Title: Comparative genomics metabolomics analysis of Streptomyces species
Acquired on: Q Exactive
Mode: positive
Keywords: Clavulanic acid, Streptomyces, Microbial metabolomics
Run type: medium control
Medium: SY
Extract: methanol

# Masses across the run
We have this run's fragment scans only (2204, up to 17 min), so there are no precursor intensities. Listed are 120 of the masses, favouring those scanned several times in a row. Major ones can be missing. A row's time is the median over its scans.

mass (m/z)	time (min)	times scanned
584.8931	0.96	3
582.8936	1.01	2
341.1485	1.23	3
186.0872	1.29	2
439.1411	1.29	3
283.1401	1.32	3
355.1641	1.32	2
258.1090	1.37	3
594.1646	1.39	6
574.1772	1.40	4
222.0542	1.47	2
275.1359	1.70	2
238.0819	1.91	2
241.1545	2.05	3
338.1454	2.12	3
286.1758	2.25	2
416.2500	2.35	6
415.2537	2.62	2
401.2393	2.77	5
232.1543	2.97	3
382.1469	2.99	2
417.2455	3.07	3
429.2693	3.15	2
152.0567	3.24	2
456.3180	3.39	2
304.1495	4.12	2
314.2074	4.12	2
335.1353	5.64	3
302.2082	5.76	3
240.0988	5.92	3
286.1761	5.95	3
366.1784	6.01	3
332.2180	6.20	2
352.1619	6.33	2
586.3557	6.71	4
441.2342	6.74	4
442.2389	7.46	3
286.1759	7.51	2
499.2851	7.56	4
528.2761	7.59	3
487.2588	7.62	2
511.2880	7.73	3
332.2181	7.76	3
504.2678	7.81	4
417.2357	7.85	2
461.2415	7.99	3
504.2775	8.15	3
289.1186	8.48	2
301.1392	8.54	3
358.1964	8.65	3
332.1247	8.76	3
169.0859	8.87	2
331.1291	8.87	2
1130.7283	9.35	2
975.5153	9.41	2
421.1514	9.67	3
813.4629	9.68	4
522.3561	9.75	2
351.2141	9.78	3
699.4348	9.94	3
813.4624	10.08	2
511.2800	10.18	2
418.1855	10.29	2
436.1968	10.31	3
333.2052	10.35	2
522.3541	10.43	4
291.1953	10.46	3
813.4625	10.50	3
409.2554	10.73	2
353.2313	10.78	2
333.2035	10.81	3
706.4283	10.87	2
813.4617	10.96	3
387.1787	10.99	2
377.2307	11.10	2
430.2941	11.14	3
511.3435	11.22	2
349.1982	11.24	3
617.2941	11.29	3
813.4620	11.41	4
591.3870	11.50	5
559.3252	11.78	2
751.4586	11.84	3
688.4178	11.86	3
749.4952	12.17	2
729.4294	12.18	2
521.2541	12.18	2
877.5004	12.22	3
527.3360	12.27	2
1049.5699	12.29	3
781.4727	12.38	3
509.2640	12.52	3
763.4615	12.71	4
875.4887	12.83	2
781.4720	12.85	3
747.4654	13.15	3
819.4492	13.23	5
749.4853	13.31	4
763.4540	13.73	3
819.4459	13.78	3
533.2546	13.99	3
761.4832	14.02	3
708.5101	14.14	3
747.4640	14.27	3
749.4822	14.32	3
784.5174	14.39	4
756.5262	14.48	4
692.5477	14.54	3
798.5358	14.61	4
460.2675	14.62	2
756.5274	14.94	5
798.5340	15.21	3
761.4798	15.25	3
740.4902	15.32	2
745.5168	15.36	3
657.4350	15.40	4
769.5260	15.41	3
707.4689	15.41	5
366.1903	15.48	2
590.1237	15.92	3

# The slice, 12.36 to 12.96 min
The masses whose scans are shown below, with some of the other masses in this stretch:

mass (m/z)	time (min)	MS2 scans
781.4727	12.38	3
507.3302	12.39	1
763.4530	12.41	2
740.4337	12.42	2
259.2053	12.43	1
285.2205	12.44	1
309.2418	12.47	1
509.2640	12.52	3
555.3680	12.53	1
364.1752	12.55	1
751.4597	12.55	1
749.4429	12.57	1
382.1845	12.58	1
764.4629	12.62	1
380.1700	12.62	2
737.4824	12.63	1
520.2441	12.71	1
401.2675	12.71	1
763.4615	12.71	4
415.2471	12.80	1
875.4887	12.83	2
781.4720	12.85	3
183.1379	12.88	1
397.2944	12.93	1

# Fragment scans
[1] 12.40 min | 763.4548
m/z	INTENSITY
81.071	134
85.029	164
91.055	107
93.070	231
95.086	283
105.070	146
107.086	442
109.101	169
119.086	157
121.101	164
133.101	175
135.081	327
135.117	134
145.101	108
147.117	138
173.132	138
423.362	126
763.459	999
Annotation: By mass alone: 173.132 C13H17+, 147.117 C11H15+, 145.101 C11H13+, 135.117 C10H15+, 135.081 C9H11O+, 133.101 C10H13+, 121.101 C9H13+, 119.086 C9H11+, 109.101 C8H13+, 107.086 C8H11+, 105.070 C8H9+, 95.086 C7H11+, 93.070 C7H9+, 91.055 C7H7+, 85.029 C4H5O2+, 81.071 C6H9+.

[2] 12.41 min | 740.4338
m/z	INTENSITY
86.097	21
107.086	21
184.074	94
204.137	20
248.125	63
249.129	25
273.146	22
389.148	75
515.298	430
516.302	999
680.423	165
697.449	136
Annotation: Tentative composition C40H63NNaO10+.

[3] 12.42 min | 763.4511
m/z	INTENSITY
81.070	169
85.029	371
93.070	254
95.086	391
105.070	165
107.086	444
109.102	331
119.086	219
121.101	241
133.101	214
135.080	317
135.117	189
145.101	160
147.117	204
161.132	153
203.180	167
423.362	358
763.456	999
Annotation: By mass alone: 161.132 C12H17+, 147.117 C11H15+, 145.101 C11H13+, 135.117 C10H15+, 135.080 C9H11O+, 133.101 C10H13+, 121.101 C9H13+, 119.086 C9H11+, 109.102 C8H13+, 107.086 C8H11+, 105.070 C8H9+, 95.086 C7H11+, 93.070 C7H9+, 85.029 C4H5O2+, 81.070 C6H9+.

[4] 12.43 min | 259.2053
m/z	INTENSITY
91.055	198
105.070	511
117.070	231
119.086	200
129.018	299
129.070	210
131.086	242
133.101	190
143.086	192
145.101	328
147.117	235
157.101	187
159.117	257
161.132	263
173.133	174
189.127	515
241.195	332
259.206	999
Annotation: Composition C18H27O+; not identified further. Confidence 1.00. Likely class: Fatty Acyls.
Peak assignments:
- 91.055 C7H7+
- 105.070 C8H9+
- 117.070 C9H9+
- 119.086 C9H11+
- 129.070 C10H9+
- 131.086 C10H11+
- 133.101 C10H13+
- 143.086 C11H11+
- 145.101 C11H13+
- 147.117 C11H15+
- 157.101 C12H13+
- 159.117 C12H15+
- 161.132 C12H17+ loss of C6H10O
- 173.133 C13H17+ loss of C5H10O
- 189.127 C13H17O+ loss of C5H10
- 241.195 C18H25+ loss of H2O
- 259.206 C18H27O+ precursor

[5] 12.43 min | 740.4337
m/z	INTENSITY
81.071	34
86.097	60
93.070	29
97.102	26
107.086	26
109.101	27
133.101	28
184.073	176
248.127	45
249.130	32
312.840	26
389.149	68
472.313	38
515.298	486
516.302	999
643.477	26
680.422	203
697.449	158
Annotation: Tentative composition C40H63NNaO10+.

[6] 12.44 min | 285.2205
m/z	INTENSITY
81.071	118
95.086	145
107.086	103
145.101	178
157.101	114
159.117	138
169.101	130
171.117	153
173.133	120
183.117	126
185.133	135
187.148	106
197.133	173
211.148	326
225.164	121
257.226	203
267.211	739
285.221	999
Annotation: Tentatively the lipid FA 20:5 (C20H30O2, [M+H-H2O]+). Confidence 0.62.
Peak assignments:
- 81.071 C6H9+
- 95.086 C7H11+
- 107.086 C8H11+
- 145.101 C11H13+
- 157.101 C12H13+
- 159.117 C12H15+
- 169.101 C13H13+
- 171.117 C13H15+
- 173.133 C13H17+
- 183.117 C14H15+
- 185.133 C14H17+
- 187.148 C14H19+ loss of C6H10O
- 197.133 C15H17+ loss of C5H12O
- 211.148 C16H19+ loss of C4H10O
- 225.164 C17H21+ loss of C3H8O
- 257.226 C19H29+ loss of CO
- 267.211 C20H27+ loss of H2O
- 285.221 C20H29O+ precursor

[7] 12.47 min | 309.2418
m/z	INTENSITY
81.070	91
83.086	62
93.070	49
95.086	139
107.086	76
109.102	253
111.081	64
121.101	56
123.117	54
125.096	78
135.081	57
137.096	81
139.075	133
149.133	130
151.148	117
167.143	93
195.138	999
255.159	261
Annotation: Composition C19H33O3+; not identified further. Confidence 0.93.
Peak assignments:
- 81.070 C6H9+
- 83.086 C6H11+
- 93.070 C7H9+
- 95.086 C7H11+
- 107.086 C8H11+
- 109.102 C8H13+
- 111.081 C7H11O+
- 121.101 C9H13+
- 123.117 C9H15+
- 125.096 C8H13O+
- 135.081 C9H11O+
- 137.096 C9H13O+
- 139.075 C8H11O2+
- 149.133 C11H17+
- 151.148 C11H19+
- 167.143 C11H19O+
- 195.138 C12H19O2+

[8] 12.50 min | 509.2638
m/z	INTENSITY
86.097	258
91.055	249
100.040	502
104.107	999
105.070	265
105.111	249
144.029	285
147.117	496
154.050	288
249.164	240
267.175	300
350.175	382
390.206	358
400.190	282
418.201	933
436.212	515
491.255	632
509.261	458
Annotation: Likely formula C29H36N2O6 ([M+H]+, ion C29H37N2O6+). Confidence 0.86.
Peak assignments:
- 86.097 C5H12N+
- 91.055 C7H7+
- 100.040 C4H6NO2+
- 104.107 C5H14NO+
- 105.070 C8H9+
- 144.029 C5H6NO4+
- 147.117 C11H15+
- 154.050 C7H8NO3+
- 249.164 C19H21+
- 267.175 C19H23O+
- 350.175 C22H24NO3+
- 390.206 C25H28NO3+
- 400.190 C26H26NO3+
- 418.201 C26H28NO4+ loss of C3H9NO2
- 436.212 C26H30NO5+ loss of C3H7NO
- 491.255 C29H35N2O5+ loss of H2O
- 509.261 C29H37N2O6+ precursor

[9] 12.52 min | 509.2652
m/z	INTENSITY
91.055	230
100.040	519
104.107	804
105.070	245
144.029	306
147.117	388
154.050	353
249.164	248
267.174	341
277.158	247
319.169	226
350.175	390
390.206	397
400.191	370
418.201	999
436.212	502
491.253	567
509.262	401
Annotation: Likely formula C29H36N2O6 ([M+H]+, ion C29H37N2O6+). Confidence 0.86.
Peak assignments:
- 91.055 C7H7+
- 100.040 C4H6NO2+
- 104.107 C5H14NO+
- 105.070 C8H9+
- 144.029 C5H6NO4+
- 147.117 C11H15+
- 154.050 C7H8NO3+
- 249.164 C19H21+
- 267.174 C19H23O+
- 277.158 C20H21O+
- 319.169 C22H23O2+
- 350.175 C22H24NO3+
- 390.206 C25H28NO3+
- 400.191 C26H26NO3+
- 418.201 C26H28NO4+ loss of C3H9NO2
- 436.212 C26H30NO5+ loss of C3H7NO
- 491.253 C29H35N2O5+ loss of H2O
- 509.262 C29H37N2O6+ precursor

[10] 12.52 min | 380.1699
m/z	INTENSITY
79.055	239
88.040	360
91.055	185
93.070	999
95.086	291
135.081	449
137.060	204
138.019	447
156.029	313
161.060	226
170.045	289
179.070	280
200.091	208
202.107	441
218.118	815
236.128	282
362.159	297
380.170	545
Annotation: Likely formula C19H25NO7 ([M+H]+, ion C19H26NO7+). Confidence 0.79.
Peak assignments:
- 79.055 C6H7+
- 88.040 C3H6NO2+
- 91.055 C7H7+
- 93.070 C7H9+
- 95.086 C7H11+
- 135.081 C9H11O+
- 137.060 C8H9O2+
- 138.019 C6H4NO3+
- 156.029 C6H6NO4+
- 161.060 C10H9O2+
- 170.045 C7H8NO4+
- 179.070 C10H11O3+
- 200.091 C9H14NO4+
- 202.107 C9H16NO4+
- 218.118 C13H16NO2+
- 236.128 C13H18NO3+
- 362.159 C19H24NO6+ loss of H2O
- 380.170 C19H26NO7+ precursor

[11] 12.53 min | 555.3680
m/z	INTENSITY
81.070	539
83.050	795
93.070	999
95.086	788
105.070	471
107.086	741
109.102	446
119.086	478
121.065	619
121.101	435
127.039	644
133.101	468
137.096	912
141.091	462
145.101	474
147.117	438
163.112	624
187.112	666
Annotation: Composition C34H51O6+; not identified further. Confidence 0.96.
Peak assignments:
- 81.070 C6H9+
- 83.050 C5H7O+
- 93.070 C7H9+
- 95.086 C7H11+
- 105.070 C8H9+
- 107.086 C8H11+
- 109.102 C8H13+
- 119.086 C9H11+
- 121.065 C8H9O+
- 121.101 C9H13+
- 127.039 C6H7O3+
- 133.101 C10H13+
- 137.096 C9H13O+
- 141.091 C8H13O2+
- 145.101 C11H13+
- 147.117 C11H15+
- 163.112 C11H15O+
- 187.112 C13H15O+

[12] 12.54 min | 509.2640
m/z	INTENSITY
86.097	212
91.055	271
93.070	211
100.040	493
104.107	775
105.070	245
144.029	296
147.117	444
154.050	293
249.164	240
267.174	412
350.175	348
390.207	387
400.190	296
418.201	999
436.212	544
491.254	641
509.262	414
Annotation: Composition C29H37N2O6+; not identified further. Confidence 0.94.
Peak assignments:
- 86.097 C5H12N+
- 91.055 C7H7+
- 93.070 C7H9+
- 100.040 C4H6NO2+
- 104.107 C5H14NO+
- 105.070 C8H9+
- 144.029 C5H6NO4+
- 147.117 C11H15+
- 154.050 C7H8NO3+
- 249.164 C19H21+
- 267.174 C19H23O+
- 350.175 C22H24NO3+
- 390.207 C25H28NO3+
- 400.190 C26H26NO3+
- 418.201 C26H28NO4+ loss of C3H9NO2
- 436.212 C26H30NO5+ loss of C3H7NO
- 491.254 C29H35N2O5+ loss of H2O
- 509.262 C29H37N2O6+ precursor

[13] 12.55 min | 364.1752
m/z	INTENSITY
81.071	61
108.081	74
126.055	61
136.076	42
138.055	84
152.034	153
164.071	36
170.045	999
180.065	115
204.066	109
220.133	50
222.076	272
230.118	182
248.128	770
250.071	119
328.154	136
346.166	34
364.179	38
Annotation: Composition C19H26NO6+; not identified further. Confidence 0.99.
Peak assignments:
- 81.071 C6H9+
- 108.081 C7H10N+
- 126.055 C6H8NO2+
- 136.076 C8H10NO+
- 138.055 C7H8NO2+
- 152.034 C7H6NO3+
- 170.045 C7H8NO4+
- 180.065 C9H10NO3+
- 204.066 C11H10NO3+
- 220.133 C13H18NO2+
- 222.076 C11H12NO4+
- 230.118 C14H16NO2+
- 248.128 C14H18NO3+
- 250.071 C12H12NO5+
- 328.154 C19H22NO4+ loss of 2 H2O
- 364.179 C19H26NO6+ precursor

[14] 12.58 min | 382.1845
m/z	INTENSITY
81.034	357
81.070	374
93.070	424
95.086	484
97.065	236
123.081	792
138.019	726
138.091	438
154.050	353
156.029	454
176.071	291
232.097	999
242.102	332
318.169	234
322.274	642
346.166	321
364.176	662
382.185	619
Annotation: Likely formula C19H27NO7 ([M+H]+, ion C19H28NO7+). Confidence 0.75.
Peak assignments:
- 81.034 C5H5O+
- 81.070 C6H9+
- 93.070 C7H9+
- 95.086 C7H11+
- 97.065 C6H9O+
- 123.081 C8H11O+
- 138.019 C6H4NO3+
- 138.091 C8H12NO+
- 154.050 C7H8NO3+
- 156.029 C6H6NO4+
- 176.071 C10H10NO2+
- 232.097 C13H14NO3+
- 242.102 C11H16NO5+
- 318.169 C18H24NO4+ loss of CH2O2 + H2O
- 346.166 C19H24NO5+ loss of 2 H2O
- 364.176 C19H26NO6+ loss of H2O
- 382.185 C19H28NO7+ precursor

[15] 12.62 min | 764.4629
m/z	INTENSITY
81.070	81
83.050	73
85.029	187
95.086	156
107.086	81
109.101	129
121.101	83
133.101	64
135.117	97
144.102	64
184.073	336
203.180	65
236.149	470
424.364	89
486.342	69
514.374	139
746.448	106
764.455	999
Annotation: By mass alone: 144.102 C7H14NO2+, 135.117 C10H15+, 133.101 C10H13+, 121.101 C9H13+, 109.101 C8H13+, 107.086 C8H11+, 95.086 C7H11+, 85.029 C4H5O2+, 83.050 C5H7O+, 81.070 C6H9+.

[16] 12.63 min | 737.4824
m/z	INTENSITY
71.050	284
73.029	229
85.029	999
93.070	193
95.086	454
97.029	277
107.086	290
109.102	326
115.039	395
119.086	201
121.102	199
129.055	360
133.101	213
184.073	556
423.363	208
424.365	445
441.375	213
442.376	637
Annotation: By mass alone: 133.101 C10H13+, 129.055 C6H9O3+, 121.102 C9H13+, 119.086 C9H11+, 115.039 C5H7O3+, 109.102 C8H13+, 107.086 C8H11+, 97.029 C5H5O2+, 95.086 C7H11+, 93.070 C7H9+, 85.029 C4H5O2+, 71.050 C4H7O+.

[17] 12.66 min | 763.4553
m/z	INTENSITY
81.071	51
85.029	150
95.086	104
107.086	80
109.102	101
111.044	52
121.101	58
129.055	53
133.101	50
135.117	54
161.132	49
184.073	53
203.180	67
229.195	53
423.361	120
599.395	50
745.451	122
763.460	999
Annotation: By mass alone: 161.132 C12H17+, 135.117 C10H15+, 133.101 C10H13+, 129.055 C6H9O3+, 121.101 C9H13+, 111.044 C6H7O2+, 109.102 C8H13+, 107.086 C8H11+, 95.086 C7H11+, 85.029 C4H5O2+, 81.071 C6H9+.

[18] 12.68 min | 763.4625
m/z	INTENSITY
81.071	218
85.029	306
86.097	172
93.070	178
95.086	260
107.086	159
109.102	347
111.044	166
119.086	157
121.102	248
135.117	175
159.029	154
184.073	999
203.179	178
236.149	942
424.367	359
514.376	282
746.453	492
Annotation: By mass alone: 159.029 C6H7O5+, 135.117 C10H15+, 121.102 C9H13+, 119.086 C9H11+, 111.044 C6H7O2+, 109.102 C8H13+, 107.086 C8H11+, 95.086 C7H11+, 93.070 C7H9+, 86.097 C5H12N+, 85.029 C4H5O2+, 81.071 C6H9+.

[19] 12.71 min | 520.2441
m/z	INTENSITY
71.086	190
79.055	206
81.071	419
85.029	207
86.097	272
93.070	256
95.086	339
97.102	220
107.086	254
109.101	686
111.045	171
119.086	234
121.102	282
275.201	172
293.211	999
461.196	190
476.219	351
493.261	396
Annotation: By mass alone: 121.102 C9H13+, 119.086 C9H11+, 111.045 C6H7O2+, 109.101 C8H13+, 107.086 C8H11+, 97.102 C7H13+, 95.086 C7H11+, 93.070 C7H9+, 86.097 C5H12N+, 85.029 C4H5O2+, 81.071 C6H9+, 79.055 C6H7+, 71.086 C5H11+. Formula candidates: C29H34N3O6+, score 0.23.

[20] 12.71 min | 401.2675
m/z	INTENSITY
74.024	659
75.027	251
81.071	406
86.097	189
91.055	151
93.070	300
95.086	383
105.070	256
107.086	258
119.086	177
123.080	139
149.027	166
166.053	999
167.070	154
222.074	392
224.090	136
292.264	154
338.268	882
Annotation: By mass alone: 123.080 C8H11O+, 119.086 C9H11+, 107.086 C8H11+, 105.070 C8H9+, 95.086 C7H11+, 93.070 C7H9+, 91.055 C7H7+, 86.097 C5H12N+, 81.071 C6H9+, 74.024 C2H4NO2+.

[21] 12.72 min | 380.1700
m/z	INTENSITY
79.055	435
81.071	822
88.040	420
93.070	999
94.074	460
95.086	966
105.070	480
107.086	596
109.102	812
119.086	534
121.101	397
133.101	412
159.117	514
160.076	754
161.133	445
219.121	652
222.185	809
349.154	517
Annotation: Tentative composition C19H26NO7+. This scan alone may not settle the call. Confidence 0.88.
Peak assignments:
- 79.055 C6H7+
- 81.071 C6H9+
- 88.040 C3H6NO2+
- 93.070 C7H9+
- 95.086 C7H11+
- 105.070 C8H9+
- 107.086 C8H11+
- 109.102 C8H13+
- 119.086 C9H11+
- 121.101 C9H13+
- 133.101 C10H13+
- 159.117 C12H15+
- 160.076 C10H10NO+
- 161.133 C12H17+

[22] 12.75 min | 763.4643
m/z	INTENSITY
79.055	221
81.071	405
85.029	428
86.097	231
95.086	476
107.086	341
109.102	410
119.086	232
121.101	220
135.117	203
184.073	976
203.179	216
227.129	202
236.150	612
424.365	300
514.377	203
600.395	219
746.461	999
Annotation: By mass alone: 135.117 C10H15+, 121.101 C9H13+, 119.086 C9H11+, 109.102 C8H13+, 107.086 C8H11+, 95.086 C7H11+, 86.097 C5H12N+, 85.029 C4H5O2+, 81.071 C6H9+, 79.055 C6H7+.

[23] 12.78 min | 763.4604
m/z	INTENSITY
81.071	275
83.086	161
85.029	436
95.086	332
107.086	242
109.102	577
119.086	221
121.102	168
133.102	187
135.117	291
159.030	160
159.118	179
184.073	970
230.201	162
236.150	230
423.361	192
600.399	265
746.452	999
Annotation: By mass alone: 159.118 C12H15+, 135.117 C10H15+, 133.102 C10H13+, 121.102 C9H13+, 119.086 C9H11+, 109.102 C8H13+, 107.086 C8H11+, 95.086 C7H11+, 85.029 C4H5O2+, 81.071 C6H9+.

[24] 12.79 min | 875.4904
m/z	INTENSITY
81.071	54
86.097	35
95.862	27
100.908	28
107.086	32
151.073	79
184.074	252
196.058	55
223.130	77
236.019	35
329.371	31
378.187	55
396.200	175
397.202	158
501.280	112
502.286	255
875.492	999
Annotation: By mass alone: 107.086 C8H11+, 86.097 C5H12N+, 81.071 C6H9+.

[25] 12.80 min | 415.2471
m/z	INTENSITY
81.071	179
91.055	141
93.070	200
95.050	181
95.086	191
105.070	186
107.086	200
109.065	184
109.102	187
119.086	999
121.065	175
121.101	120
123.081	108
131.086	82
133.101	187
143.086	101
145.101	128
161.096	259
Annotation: Composition C25H35O5+; not identified further. Confidence 0.98.
Peak assignments:
- 81.071 C6H9+
- 91.055 C7H7+
- 93.070 C7H9+
- 95.050 C6H7O+
- 95.086 C7H11+
- 105.070 C8H9+
- 107.086 C8H11+
- 109.065 C7H9O+
- 109.102 C8H13+
- 119.086 C9H11+
- 121.065 C8H9O+
- 121.101 C9H13+
- 123.081 C8H11O+
- 131.086 C10H11+
- 133.101 C10H13+
- 143.086 C11H11+
- 145.101 C11H13+
- 161.096 C11H13O+

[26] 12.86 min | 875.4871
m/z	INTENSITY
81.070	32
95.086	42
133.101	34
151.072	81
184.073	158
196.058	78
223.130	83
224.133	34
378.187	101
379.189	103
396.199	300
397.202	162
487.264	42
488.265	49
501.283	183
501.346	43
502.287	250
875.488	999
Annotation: By mass alone: 133.101 C10H13+, 95.086 C7H11+, 81.070 C6H9+.

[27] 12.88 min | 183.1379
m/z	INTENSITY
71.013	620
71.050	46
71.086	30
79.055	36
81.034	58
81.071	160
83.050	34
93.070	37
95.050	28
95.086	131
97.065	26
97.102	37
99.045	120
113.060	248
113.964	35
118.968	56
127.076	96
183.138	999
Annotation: Likely formula C11H18O2 ([M+H]+, ion C11H19O2+). Confidence 0.97.
Structure candidates for C11H18O2 [M+H]+, most likely first:
- 2-hexyl-2,3-dihydropyran-4-one, CCCCCCC1CC(=O)C=CO1: 0.14
- not listed: 0.86
Peak assignments:
- 71.013 C3H3O2+
- 71.050 C4H7O+
- 71.086 C5H11+
- 79.055 C6H7+
- 81.034 C5H5O+
- 81.071 C6H9+
- 83.050 C5H7O+
- 93.070 C7H9+ loss of C4H10O2
- 95.050 C6H7O+ loss of C5H12O
- 95.086 C7H11+ loss of C4H8O2
- 97.065 C6H9O+ loss of C5H10O
- 97.102 C7H13+ loss of C4H6O2
- 99.045 C5H7O2+ loss of C6H12
- 113.060 C6H9O2+ loss of C5H10
- 127.076 C7H11O2+ loss of C4H8
- 183.138 C11H19O2+ precursor

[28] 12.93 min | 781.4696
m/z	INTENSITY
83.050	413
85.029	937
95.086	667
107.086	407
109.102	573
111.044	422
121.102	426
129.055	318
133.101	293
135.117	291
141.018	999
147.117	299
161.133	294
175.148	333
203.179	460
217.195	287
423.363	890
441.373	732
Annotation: Likely formula C42H68O13 ([M+H]+, ion C42H69O13+). Confidence 0.91.
Peak assignments:
- 83.050 C5H7O+
- 85.029 C4H5O2+
- 95.086 C7H11+
- 107.086 C8H11+
- 109.102 C8H13+
- 111.044 C6H7O2+
- 121.102 C9H13+
- 129.055 C6H9O3+
- 133.101 C10H13+
- 135.117 C10H15+
- 141.018 C6H5O4+
- 147.117 C11H15+
- 161.133 C12H17+
- 175.148 C13H19+
- 203.179 C15H23+
- 217.195 C16H25+
- 423.363 C30H47O+
- 441.373 C30H49O2+

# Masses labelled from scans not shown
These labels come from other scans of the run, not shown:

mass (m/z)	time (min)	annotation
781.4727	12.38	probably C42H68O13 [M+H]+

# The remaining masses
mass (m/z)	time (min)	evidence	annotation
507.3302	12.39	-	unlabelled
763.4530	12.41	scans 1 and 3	unlabelled
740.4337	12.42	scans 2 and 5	tentatively C40H63NNaO10+
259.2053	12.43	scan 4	C18H27O+
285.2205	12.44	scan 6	tentatively FA 20:5, C20H30O2 [M+H-H2O]+
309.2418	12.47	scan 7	C19H33O3+
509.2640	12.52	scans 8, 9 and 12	probably C29H36N2O6 [M+H]+
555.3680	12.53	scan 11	C34H51O6+
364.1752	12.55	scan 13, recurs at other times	C19H26NO6+ (perhaps background, or a peak's tail)
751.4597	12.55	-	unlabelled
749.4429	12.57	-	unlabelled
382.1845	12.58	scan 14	probably C19H27NO7 [M+H]+
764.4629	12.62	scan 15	unlabelled
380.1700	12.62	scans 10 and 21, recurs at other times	probably C19H25NO7 [M+H]+ (perhaps background, or a peak's tail)
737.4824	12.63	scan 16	unlabelled
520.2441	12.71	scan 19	unlabelled
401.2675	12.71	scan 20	unlabelled
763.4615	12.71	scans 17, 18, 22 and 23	unlabelled
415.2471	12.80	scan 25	C25H35O5+
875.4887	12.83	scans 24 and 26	unlabelled
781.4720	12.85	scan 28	probably C42H68O13 [M+H]+
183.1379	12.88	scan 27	probably C11H18O2 [M+H]+
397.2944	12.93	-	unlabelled